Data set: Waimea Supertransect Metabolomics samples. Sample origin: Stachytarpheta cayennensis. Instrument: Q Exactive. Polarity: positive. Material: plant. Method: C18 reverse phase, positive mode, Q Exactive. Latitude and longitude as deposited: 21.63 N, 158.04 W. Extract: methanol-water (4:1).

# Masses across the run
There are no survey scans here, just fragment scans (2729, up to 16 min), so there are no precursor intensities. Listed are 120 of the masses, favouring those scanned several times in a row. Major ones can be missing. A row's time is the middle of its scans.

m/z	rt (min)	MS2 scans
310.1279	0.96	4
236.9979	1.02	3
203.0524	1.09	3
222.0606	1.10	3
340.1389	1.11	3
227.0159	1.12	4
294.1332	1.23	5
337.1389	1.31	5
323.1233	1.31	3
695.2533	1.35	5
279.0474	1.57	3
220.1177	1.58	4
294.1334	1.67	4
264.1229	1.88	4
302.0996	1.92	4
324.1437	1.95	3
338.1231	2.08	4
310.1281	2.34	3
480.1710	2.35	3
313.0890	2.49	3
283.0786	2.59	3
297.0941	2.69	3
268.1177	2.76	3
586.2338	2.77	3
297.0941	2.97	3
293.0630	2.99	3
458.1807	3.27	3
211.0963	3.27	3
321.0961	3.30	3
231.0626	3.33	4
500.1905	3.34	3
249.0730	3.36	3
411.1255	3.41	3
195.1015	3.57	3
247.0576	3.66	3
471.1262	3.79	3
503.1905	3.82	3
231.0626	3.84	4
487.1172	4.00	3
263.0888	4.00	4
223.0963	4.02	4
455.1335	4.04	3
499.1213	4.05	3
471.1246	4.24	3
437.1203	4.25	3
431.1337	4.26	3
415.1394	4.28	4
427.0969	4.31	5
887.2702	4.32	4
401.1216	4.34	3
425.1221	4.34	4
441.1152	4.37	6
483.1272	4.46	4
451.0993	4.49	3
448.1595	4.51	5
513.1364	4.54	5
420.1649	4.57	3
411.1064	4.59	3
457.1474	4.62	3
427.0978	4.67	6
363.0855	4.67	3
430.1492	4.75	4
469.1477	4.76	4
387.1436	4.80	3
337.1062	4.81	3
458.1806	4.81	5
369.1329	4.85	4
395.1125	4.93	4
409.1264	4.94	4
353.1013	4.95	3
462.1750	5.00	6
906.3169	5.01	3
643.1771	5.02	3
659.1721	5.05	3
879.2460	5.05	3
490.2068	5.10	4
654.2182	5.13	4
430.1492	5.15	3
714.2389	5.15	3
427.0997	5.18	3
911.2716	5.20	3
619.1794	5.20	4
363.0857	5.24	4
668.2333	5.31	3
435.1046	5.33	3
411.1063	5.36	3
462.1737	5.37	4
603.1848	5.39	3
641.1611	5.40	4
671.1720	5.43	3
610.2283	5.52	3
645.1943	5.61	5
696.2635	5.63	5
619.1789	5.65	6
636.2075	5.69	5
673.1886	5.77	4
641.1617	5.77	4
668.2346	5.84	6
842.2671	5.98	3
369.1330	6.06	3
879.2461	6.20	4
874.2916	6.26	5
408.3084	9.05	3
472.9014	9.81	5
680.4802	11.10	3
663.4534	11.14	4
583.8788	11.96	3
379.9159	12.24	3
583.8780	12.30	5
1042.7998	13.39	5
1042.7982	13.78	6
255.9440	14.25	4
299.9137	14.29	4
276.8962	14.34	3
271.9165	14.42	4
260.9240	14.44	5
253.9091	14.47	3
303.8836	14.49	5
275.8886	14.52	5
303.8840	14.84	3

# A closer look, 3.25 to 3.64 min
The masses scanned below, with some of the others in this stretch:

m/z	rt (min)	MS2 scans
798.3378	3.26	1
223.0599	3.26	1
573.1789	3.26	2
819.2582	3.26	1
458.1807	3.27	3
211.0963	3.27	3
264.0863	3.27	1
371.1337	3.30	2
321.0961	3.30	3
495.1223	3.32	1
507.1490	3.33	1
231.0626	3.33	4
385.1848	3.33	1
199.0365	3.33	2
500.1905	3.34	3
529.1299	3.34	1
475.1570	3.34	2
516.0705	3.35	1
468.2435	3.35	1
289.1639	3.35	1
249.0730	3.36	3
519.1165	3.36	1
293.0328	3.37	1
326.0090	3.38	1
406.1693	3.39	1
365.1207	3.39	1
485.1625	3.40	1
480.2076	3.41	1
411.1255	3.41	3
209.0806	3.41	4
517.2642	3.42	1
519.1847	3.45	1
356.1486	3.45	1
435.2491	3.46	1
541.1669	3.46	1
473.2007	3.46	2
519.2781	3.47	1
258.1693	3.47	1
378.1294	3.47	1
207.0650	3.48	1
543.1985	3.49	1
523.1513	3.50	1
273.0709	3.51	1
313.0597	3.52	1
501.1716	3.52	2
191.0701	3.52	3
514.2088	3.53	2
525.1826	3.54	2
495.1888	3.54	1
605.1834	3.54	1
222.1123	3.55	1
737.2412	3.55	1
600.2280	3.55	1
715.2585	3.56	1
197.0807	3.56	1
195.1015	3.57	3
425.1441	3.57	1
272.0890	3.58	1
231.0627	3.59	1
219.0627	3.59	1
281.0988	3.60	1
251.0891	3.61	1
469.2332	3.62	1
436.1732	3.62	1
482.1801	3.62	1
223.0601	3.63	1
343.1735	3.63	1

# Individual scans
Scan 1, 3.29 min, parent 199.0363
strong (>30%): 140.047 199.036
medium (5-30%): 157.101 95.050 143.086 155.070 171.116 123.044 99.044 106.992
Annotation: The ion is C10H8NaO3+. This ion alone may not settle the call.

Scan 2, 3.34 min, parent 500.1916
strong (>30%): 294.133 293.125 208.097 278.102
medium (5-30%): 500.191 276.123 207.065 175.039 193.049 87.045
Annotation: By mass alone: 87.045 C4H7O2+.

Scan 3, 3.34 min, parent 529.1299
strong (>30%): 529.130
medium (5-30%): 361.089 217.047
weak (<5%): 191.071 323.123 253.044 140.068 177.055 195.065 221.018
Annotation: Tentative composition C24H26NaO12+. This ion alone may not settle the call.

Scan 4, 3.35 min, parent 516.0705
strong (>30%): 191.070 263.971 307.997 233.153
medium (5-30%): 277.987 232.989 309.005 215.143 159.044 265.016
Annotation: Reads as metal adduct ion. Estimated probability 0.53.

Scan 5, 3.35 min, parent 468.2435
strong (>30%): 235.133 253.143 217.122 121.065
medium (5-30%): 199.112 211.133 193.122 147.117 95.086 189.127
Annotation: Likely formula C20H34O11 ([M+NH4]+, ion C20H38NO11+). Estimated probability 0.99.
Annotated peaks: 95.086 C7H11+; 121.065 C8H9O+; 147.117 C11H15+; 189.127 C13H17O+; 193.122 C12H17O2+; 199.112 C14H15O+; 211.133 C12H19O3+; 217.122 C14H17O2+; 235.133 C14H19O3+; 253.143 C14H21O4+

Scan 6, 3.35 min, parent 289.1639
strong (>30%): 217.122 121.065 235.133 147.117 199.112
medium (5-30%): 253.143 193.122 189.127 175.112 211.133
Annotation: Likely formula C14H24O6 ([M+H]+, ion C14H25O6+). Estimated probability 0.99.
Structure candidates for C14H24O6 [M+H]+, most likely first: 0.30 3,10-dihydroxy-4,9-dimethyldodec-6-enedioic acid, CC(CC=CCC(C)C(O)CC(=O)O)C(O)CC(=O)O; 0.70 something else
Annotated peaks: 121.065 C8H9O+; 147.117 C11H15+; 175.112 C12H15O+; 189.127 C13H17O+; 193.122 C12H17O2+; 199.112 C14H15O+; 211.133 C12H19O3+ loss of C2H6O3; 217.122 C14H17O2+; 235.133 C14H19O3+ loss of 3 H2O; 253.143 C14H21O4+ loss of 2 H2O

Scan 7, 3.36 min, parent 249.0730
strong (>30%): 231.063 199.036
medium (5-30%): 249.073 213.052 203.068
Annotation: Tentatively Genipin, COC(=O)C1=COC(O)C2C(CO)=CCC12 (C11H14O5, [M+Na]+). Estimated probability 0.58. Class: Prenol lipids.
Structure candidates for C11H14O5 [M+Na]+, most likely first: 0.58 Genipin, COC(=O)C1=COC(O)C2C(CO)=CCC12; 0.07 COC(=O)C1=C2CCC(C)=C2C(O)OC1O; 0.35 something else
Annotated peaks: 203.068 C10H12NaO3+ loss of CH2O2; 231.063 C11H12NaO4+ loss of H2O; 249.073 precursor

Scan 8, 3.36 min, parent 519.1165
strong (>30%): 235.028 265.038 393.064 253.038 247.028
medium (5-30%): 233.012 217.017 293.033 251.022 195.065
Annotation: Candidate ion formulas, none certain: C21H27O13S+, score 0.55. Under C21H27O13S+: assigned product ions: 393.064 C18H17O8S+, 293.033 C10H13O8S+, 265.038 C9H13O7S+, 253.038 C8H13O7S+, 251.022 C8H11O7S+, 247.028 C9H11O6S+, 235.028 C8H11O6S+, 233.012 C8H9O6S+, 217.017 C8H9O5S+, 195.065 C10H11O4+.

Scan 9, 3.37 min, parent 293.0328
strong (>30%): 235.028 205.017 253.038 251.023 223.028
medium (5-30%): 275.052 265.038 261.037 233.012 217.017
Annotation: Precursor loses CO to 265.038, C2H2O to 251.023, C2H4O2 to 233.012. Candidate ion formulas, none certain: C10H13O8S+, score 0.15.

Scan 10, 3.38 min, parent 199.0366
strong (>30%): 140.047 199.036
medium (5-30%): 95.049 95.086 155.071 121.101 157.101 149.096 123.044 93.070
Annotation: The ion is C10H8NaO3+. This ion alone may not settle the call.

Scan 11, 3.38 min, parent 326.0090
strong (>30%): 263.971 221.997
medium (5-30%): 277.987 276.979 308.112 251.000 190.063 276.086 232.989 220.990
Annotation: Reads as metal adduct ion. Estimated probability 0.72.

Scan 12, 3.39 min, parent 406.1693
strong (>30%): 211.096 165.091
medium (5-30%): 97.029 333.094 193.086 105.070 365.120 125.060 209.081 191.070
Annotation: Likely formula C17H24O10 ([M+NH4]+, ion C17H28NO10+). Estimated probability 0.95. Class: Prenol lipids.
Annotated peaks: 97.029 C5H5O2+; 105.070 C8H9+; 125.060 C7H9O2+; 165.091 C10H13O2+; 191.070 C11H11O3+; 193.086 C11H13O3+; 209.081 C11H13O4+; 211.096 C11H15O4+

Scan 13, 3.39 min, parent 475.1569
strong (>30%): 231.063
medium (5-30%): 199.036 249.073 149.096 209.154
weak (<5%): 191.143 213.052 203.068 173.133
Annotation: Appears at about the same time as scan 7, and the two masses fit one molecule, C11H14O5, as [M+Na]+ there and [2M+Na]+ here. So this ion is probably C22H28NaO10+.
Annotated peaks: 149.096 C10H13O+; 191.143 C13H19O+; 199.036 C10H8NaO3+; 209.154 C13H21O2+; 213.052 C11H10NaO3+; 231.063 C11H12NaO4+; 249.073 C11H14NaO5+

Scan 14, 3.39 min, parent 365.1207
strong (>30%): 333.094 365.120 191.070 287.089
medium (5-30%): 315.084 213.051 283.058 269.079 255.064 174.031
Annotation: Tentative composition C16H22NaO8+. Estimated probability 0.63.
Annotated peaks: 191.070 C11H11O3+; 287.089 C14H16NaO5+ loss of C2H6O3; 333.094 C15H18NaO7+ loss of CH4O; 365.120 precursor

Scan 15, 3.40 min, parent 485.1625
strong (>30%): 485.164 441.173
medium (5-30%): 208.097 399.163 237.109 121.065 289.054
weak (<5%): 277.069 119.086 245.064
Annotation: Likely formula C20H30O12 ([M+Na]+, ion C20H30NaO12+). Estimated probability 0.88.
Annotated peaks: 119.086 C9H11+; 121.065 C8H9O+; 237.109 C11H18NaO4+; 245.064 C8H14NaO7+; 277.069 C12H14NaO6+; 289.054 C9H14NaO9+; 399.163 C17H28NaO9+ loss of C3H2O3; 441.173 C19H30NaO10+ loss of CO2; 485.164 precursor

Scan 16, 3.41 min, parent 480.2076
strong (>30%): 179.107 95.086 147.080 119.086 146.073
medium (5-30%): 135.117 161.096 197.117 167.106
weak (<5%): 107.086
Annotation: Elutes with scan 15, and together they fit one molecule, C20H30O12, as [M+Na]+ there and [M+NH4]+ here. That would make the ion C20H34NO12+.
Annotated peaks: 95.086 C7H11+; 107.086 C8H11+; 119.086 C9H11+; 135.117 C10H15+; 146.073 C10H10O+•; 147.080 C10H11O+; 161.096 C11H13O+; 167.106 C10H15O2+; 179.107 C11H15O2+; 197.117 C11H17O3+

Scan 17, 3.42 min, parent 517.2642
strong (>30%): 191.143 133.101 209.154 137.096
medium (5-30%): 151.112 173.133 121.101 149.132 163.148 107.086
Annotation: Tentatively Gusanlungionoside A, CC1=CC(=O)CC(C)(C)C1C=CC(C)OC1OC(CO)C(O)C(O)C1OC1OC(C)C(O)C(O)C1O or a related isomer (C25H40O11, [M+H]+). Estimated probability 0.51. Class: Fatty Acyls.
Structure candidates for C25H40O11 [M+H]+, most likely first: 0.06 Gusanlungionoside A, CC1=CC(=O)CC(C)(C)C1C=CC(C)OC1OC(CO)C(O)C(O)C1OC1OC(C)C(O)C(O)C1O; 0.04 Eriojaposide B, CC1=CC(=O)CC(C)(C)C1C=CC(C)OC1OC(COC2OC(C)C(O)C(O)C2O)C(O)C(O)C1O; 0.90 something else
Annotated peaks: 107.086 C8H11+; 121.101 C9H13+; 133.101 C10H13+; 137.096 C9H13O+; 149.132 C11H17+; 151.112 C10H15O+; 163.148 C12H19+; 173.133 C13H17+; 191.143 C13H19O+; 209.154 C13H21O2+

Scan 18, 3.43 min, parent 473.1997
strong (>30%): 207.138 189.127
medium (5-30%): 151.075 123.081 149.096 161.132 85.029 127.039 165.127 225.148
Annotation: The ion is C22H33O11+. Estimated probability 0.99.
Annotated peaks: 85.029 C4H5O2+; 123.081 C8H11O+; 127.039 C6H7O3+; 149.096 C10H13O+; 151.075 C9H11O2+; 161.132 C12H17+; 165.127 C11H17O+; 189.127 C13H17O+; 207.138 C13H19O2+; 225.148 C13H21O3+

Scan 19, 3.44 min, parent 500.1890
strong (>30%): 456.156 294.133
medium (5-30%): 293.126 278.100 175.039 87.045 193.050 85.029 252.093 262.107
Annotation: By mass alone: 87.045 C4H7O2+, 85.029 C4H5O2+.

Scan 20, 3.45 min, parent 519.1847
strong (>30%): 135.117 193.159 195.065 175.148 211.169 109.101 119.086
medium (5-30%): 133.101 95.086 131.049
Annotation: Likely formula C24H32O11 ([M+Na]+, ion C24H32NaO11+). This scan alone may not settle the call. Estimated probability 0.88.
Annotated peaks: 95.086 C7H11+; 109.101 C8H13+; 119.086 C9H11+; 131.049 C9H7O+; 133.101 C10H13+; 135.117 C10H15+; 175.148 C13H19+; 193.159 C13H21O+; 195.065 C10H11O4+; 211.169 C13H23O2+

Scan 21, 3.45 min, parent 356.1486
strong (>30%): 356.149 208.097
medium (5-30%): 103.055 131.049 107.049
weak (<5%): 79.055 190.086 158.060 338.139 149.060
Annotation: Likely formula C20H21NO5 ([M+H]+, ion C20H22NO5+). Estimated probability 0.71.
Annotated peaks: 79.055 C6H7+; 103.055 C8H7+; 107.049 C7H7O+; 131.049 C9H7O+; 158.060 C10H8NO+; 190.086 C11H12NO2+; 208.097 C11H14NO3+; 356.149 precursor

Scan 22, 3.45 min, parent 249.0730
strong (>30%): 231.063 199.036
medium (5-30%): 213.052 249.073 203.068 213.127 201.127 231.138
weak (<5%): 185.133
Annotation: Tentatively Genipin, COC(=O)C1=COC(O)C2C(CO)=CCC12 (C11H14O5, [M+Na]+). Estimated probability 0.58. Class: Prenol lipids.
Structure candidates for C11H14O5 [M+Na]+, most likely first: 0.58 Genipin, COC(=O)C1=COC(O)C2C(CO)=CCC12; 0.07 COC(=O)C1=C2CCC(C)=C2C(O)OC1O; 0.35 something else
Annotated peaks: 203.068 C10H12NaO3+ loss of CH2O2; 231.063 C11H12NaO4+ loss of H2O; 249.073 precursor

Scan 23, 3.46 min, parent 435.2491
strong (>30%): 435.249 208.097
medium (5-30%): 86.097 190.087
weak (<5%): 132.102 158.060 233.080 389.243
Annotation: Tentative composition C23H35N2O6+. Estimated probability 0.87.
Structure candidates for C23H34N2O6 [M+H]+, most likely first: 0.13 CCC(C)C(C(=O)O)N(C(=O)CCCCCO)C(=O)C(Cc1ccccc1)NC(C)=O (in silico); 0.87 something else
Annotated peaks: 86.097 C5H12N+; 132.102 C6H14NO2+; 158.060 C10H8NO+; 190.087 C11H12NO2+; 208.097 C11H14NO3+; 435.249 precursor

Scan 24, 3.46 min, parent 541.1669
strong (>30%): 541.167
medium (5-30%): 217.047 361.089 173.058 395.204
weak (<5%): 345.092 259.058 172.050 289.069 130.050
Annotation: Appears at about the same time as scan 20, and the two masses fit one molecule, C24H32O11, as [M+Na]+ there and [M+2Na-H]+ here. From this scan alone: Likely formula C26H30O11 ([M+Na]+, ion C26H30NaO11+). Estimated probability 0.94.
Annotated peaks: 172.050 C9H9NaO2+•; 173.058 C9H10NaO2+; 217.047 C10H10NaO4+; 259.058 C12H12NaO5+; 289.069 C13H14NaO6+; 361.089 C16H18NaO8+; 541.167 precursor

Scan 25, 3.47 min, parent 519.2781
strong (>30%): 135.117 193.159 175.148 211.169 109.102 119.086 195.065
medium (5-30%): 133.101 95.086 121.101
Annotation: The ion is C25H43O11+. Estimated probability 0.94. Class: Fatty Acyls.
Annotated peaks: 95.086 C7H11+; 109.102 C8H13+; 119.086 C9H11+; 121.101 C9H13+; 133.101 C10H13+; 135.117 C10H15+; 175.148 C13H19+; 193.159 C13H21O+; 195.065 C10H11O4+; 211.169 C13H23O2+

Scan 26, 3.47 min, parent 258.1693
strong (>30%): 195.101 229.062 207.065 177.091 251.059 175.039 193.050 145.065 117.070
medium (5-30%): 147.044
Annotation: Likely formula C13H20O4 ([M+NH4]+, ion C13H24NO4+). Much of the strong signal is not assigned to this ion.

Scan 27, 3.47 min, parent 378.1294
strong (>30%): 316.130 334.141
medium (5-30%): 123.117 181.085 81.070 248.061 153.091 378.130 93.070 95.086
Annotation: Appears at about the same time as scan 21, and together they fit one molecule, C20H21NO5, as [M+H]+ there and [M+Na]+ here. The ion is then C20H21NNaO5+.
Annotated peaks: 81.070 C6H9+; 93.070 C7H9+; 95.086 C7H11+; 123.117 C9H15+; 153.091 C9H13O2+; 181.085 C10H13O3+; 316.130 C18H20O5+•; 378.130 precursor

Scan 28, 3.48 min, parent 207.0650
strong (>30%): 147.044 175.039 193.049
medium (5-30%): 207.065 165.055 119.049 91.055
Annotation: The ion is C11H11O4+. Estimated probability 1.00.
Annotated peaks: 91.055 C7H7+; 119.049 C8H7O+ loss of C3H4O3; 147.044 C9H7O2+ loss of C2H4O2; 165.055 C9H9O3+ loss of C2H2O; 175.039 C10H7O3+ loss of CH4O; 193.049 C10H9O4+ loss of CH2; 207.065 precursor

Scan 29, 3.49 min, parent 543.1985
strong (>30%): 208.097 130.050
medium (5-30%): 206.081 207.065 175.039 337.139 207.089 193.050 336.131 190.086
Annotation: By mass alone: 130.050 C5H8NO3+.

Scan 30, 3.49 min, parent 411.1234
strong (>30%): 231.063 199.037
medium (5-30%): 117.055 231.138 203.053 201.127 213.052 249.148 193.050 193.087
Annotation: Elutes with scan 12, and the two masses fit one molecule, C17H24O10, as [M+NH4]+ there and [M+Na]+ here. Going by this scan only: By mass alone: 117.055 C5H9O3+. Candidate ion formulas, none certain: C21H24NaO5S+, score 0.09.

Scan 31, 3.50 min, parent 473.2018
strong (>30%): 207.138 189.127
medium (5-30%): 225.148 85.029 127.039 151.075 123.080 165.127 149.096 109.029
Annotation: The ion is C22H33O11+. Estimated probability 0.99.
Annotated peaks: 85.029 C4H5O2+; 109.029 C6H5O2+; 123.080 C8H11O+; 127.039 C6H7O3+; 149.096 C10H13O+; 151.075 C9H11O2+; 165.127 C11H17O+; 189.127 C13H17O+; 207.138 C13H19O2+; 225.148 C13H21O3+

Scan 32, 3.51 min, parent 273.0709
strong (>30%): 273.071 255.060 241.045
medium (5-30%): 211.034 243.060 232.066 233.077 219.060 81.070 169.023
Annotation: Precursor loses H2O to 255.060, CH2O to 243.060, CH4O to 241.045. By mass alone: 81.070 C6H9+.

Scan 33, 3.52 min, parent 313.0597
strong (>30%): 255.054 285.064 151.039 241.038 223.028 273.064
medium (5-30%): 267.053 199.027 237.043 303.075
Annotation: Reads as metal adduct ion. Estimated probability 0.58.

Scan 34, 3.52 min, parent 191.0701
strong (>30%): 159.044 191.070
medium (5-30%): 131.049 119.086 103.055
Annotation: The ion is C11H11O3+. Estimated probability 1.00.
Annotated peaks: 103.055 C8H7+ loss of C3H4O3; 119.086 C9H11+ loss of C2O3; 131.049 C9H7O+ loss of C2H4O2; 159.044 C10H7O2+ loss of CH4O; 191.070 precursor

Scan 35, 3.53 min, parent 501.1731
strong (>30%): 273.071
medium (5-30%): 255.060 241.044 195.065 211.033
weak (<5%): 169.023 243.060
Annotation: Tentative composition C24H30NaO10+. This ion alone may not settle the call. Estimated probability 0.76.
Annotated peaks: 195.065 C10H11O4+

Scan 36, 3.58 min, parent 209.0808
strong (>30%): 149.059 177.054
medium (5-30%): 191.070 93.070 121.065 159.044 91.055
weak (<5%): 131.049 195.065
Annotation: The ion is C11H13O4+. Estimated probability 1.00.
Annotated peaks: 91.055 C7H7+; 93.070 C7H9+; 121.065 C8H9O+ loss of C3H4O3; 149.059 C9H9O2+ loss of C2H4O2; 159.044 C10H7O2+; 177.054 C10H9O3+ loss of CH4O; 191.070 C11H11O3+ loss of H2O

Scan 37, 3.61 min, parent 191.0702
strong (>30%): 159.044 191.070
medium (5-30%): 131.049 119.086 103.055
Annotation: The ion is C11H11O3+. Estimated probability 1.00.
Annotated peaks: 103.055 C8H7+ loss of C3H4O3; 119.086 C9H11+ loss of C2O3; 131.049 C9H7O+ loss of C2H4O2; 159.044 C10H7O2+ loss of CH4O; 191.070 precursor

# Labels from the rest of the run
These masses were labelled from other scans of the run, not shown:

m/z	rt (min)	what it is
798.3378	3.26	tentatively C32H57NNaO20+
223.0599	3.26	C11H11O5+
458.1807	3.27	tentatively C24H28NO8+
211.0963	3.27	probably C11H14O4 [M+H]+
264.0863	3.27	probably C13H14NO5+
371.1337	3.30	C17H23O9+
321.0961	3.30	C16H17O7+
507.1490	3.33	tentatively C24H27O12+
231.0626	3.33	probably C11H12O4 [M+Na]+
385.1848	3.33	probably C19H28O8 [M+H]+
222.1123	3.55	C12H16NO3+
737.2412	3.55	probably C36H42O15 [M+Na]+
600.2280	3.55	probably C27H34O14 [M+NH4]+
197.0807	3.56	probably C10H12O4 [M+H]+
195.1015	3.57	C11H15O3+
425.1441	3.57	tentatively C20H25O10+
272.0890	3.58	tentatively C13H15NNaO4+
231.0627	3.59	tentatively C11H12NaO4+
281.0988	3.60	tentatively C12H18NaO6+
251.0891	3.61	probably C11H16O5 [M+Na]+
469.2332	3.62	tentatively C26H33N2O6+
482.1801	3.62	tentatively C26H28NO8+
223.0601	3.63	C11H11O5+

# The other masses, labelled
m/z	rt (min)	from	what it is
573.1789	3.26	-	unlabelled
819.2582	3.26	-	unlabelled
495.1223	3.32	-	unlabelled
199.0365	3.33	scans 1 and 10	probably C10H8NaO3+
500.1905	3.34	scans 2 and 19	unlabelled
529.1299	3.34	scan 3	tentatively C24H26NaO12+
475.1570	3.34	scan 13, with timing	probably [2M+Na]+ of the molecule that gives 249.0730 (tentatively Genipin)
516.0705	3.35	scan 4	probably a metal adduct ion
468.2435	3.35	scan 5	probably C20H34O11 [M+NH4]+
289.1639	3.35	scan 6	probably C14H24O6 [M+H]+
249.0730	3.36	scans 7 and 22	tentatively Genipin, C11H14O5 [M+Na]+
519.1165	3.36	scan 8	unlabelled
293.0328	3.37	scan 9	unlabelled
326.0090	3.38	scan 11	probably a metal adduct ion
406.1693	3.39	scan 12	probably C17H24O10 [M+NH4]+
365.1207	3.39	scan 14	tentatively C16H22NaO8+
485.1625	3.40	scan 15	probably C20H30O12 [M+Na]+
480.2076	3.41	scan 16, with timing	probably [M+NH4]+ of the molecule that gives 485.1625 (C20H30O12)
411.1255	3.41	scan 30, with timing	probably [M+Na]+ of the molecule that gives 406.1693 (C17H24O10)
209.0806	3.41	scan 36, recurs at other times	C11H13O4+ (perhaps background, or a peak's tail)
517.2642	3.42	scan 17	tentatively Gusanlungionoside A or an isomer, C25H40O11 [M+H]+
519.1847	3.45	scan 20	probably C24H32O11 [M+Na]+
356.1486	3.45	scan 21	probably C20H21NO5 [M+H]+
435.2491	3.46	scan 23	tentatively C23H35N2O6+
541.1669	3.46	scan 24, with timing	probably C26H30O11 [M+Na]+, though it may just be [M+2Na-H]+ of the molecule that gives 519.1847 (C24H32O11)
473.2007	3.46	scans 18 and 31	C22H33O11+
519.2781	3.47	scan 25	C25H43O11+
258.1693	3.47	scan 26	probably C13H20O4 [M+NH4]+ (the spectrum may be mixed)
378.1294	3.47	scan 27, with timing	probably [M+Na]+ of the molecule that gives 356.1486 (C20H21NO5)
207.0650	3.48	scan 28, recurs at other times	C11H11O4+ (perhaps background, or a peak's tail)
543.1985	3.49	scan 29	unlabelled
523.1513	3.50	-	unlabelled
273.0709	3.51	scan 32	unlabelled
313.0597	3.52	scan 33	probably a metal adduct ion
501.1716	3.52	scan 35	tentatively C24H30NaO10+
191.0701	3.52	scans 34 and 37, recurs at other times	C11H11O3+ (perhaps background, or a peak's tail)
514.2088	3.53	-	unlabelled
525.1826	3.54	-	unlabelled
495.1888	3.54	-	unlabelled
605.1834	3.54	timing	probably [M+Na]+ of the molecule that gives 600.2280 (C27H34O14)
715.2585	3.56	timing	probably [M+H]+ of the molecule that gives 737.2412 (C36H42O15)
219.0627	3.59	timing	probably [M+Na]+ of the molecule that gives 197.0807 (C10H12O4)
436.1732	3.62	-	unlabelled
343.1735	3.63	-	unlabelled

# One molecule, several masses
- At 3.36 min, 2 masses probably come from one molecule, tentatively Genipin (C11H14O5): 249.0730 [M+Na]+ and 475.1570 [2M+Na]+.
- At 3.39 min, 2 masses probably come from one molecule, C17H24O10: 406.1693 [M+NH4]+ and 411.1255 [M+Na]+.
- At 3.40 min, 2 masses probably come from one molecule, C20H30O12: 485.1625 [M+Na]+ and 480.2076 [M+NH4]+.
- At 3.45 min, 2 masses probably come from one molecule, C20H21NO5: 356.1486 [M+H]+ and 378.1294 [M+Na]+.
- At 3.55 min, 2 masses probably come from one molecule, C36H42O15: 737.2412 [M+Na]+ and 715.2585 [M+H]+.
- At 3.55 min, 2 masses probably come from one molecule, C27H34O14: 600.2280 [M+NH4]+ and 605.1834 [M+Na]+.
- At 3.56 min, 2 masses probably come from one molecule, C10H12O4: 197.0807 [M+H]+ and 219.0627 [M+Na]+.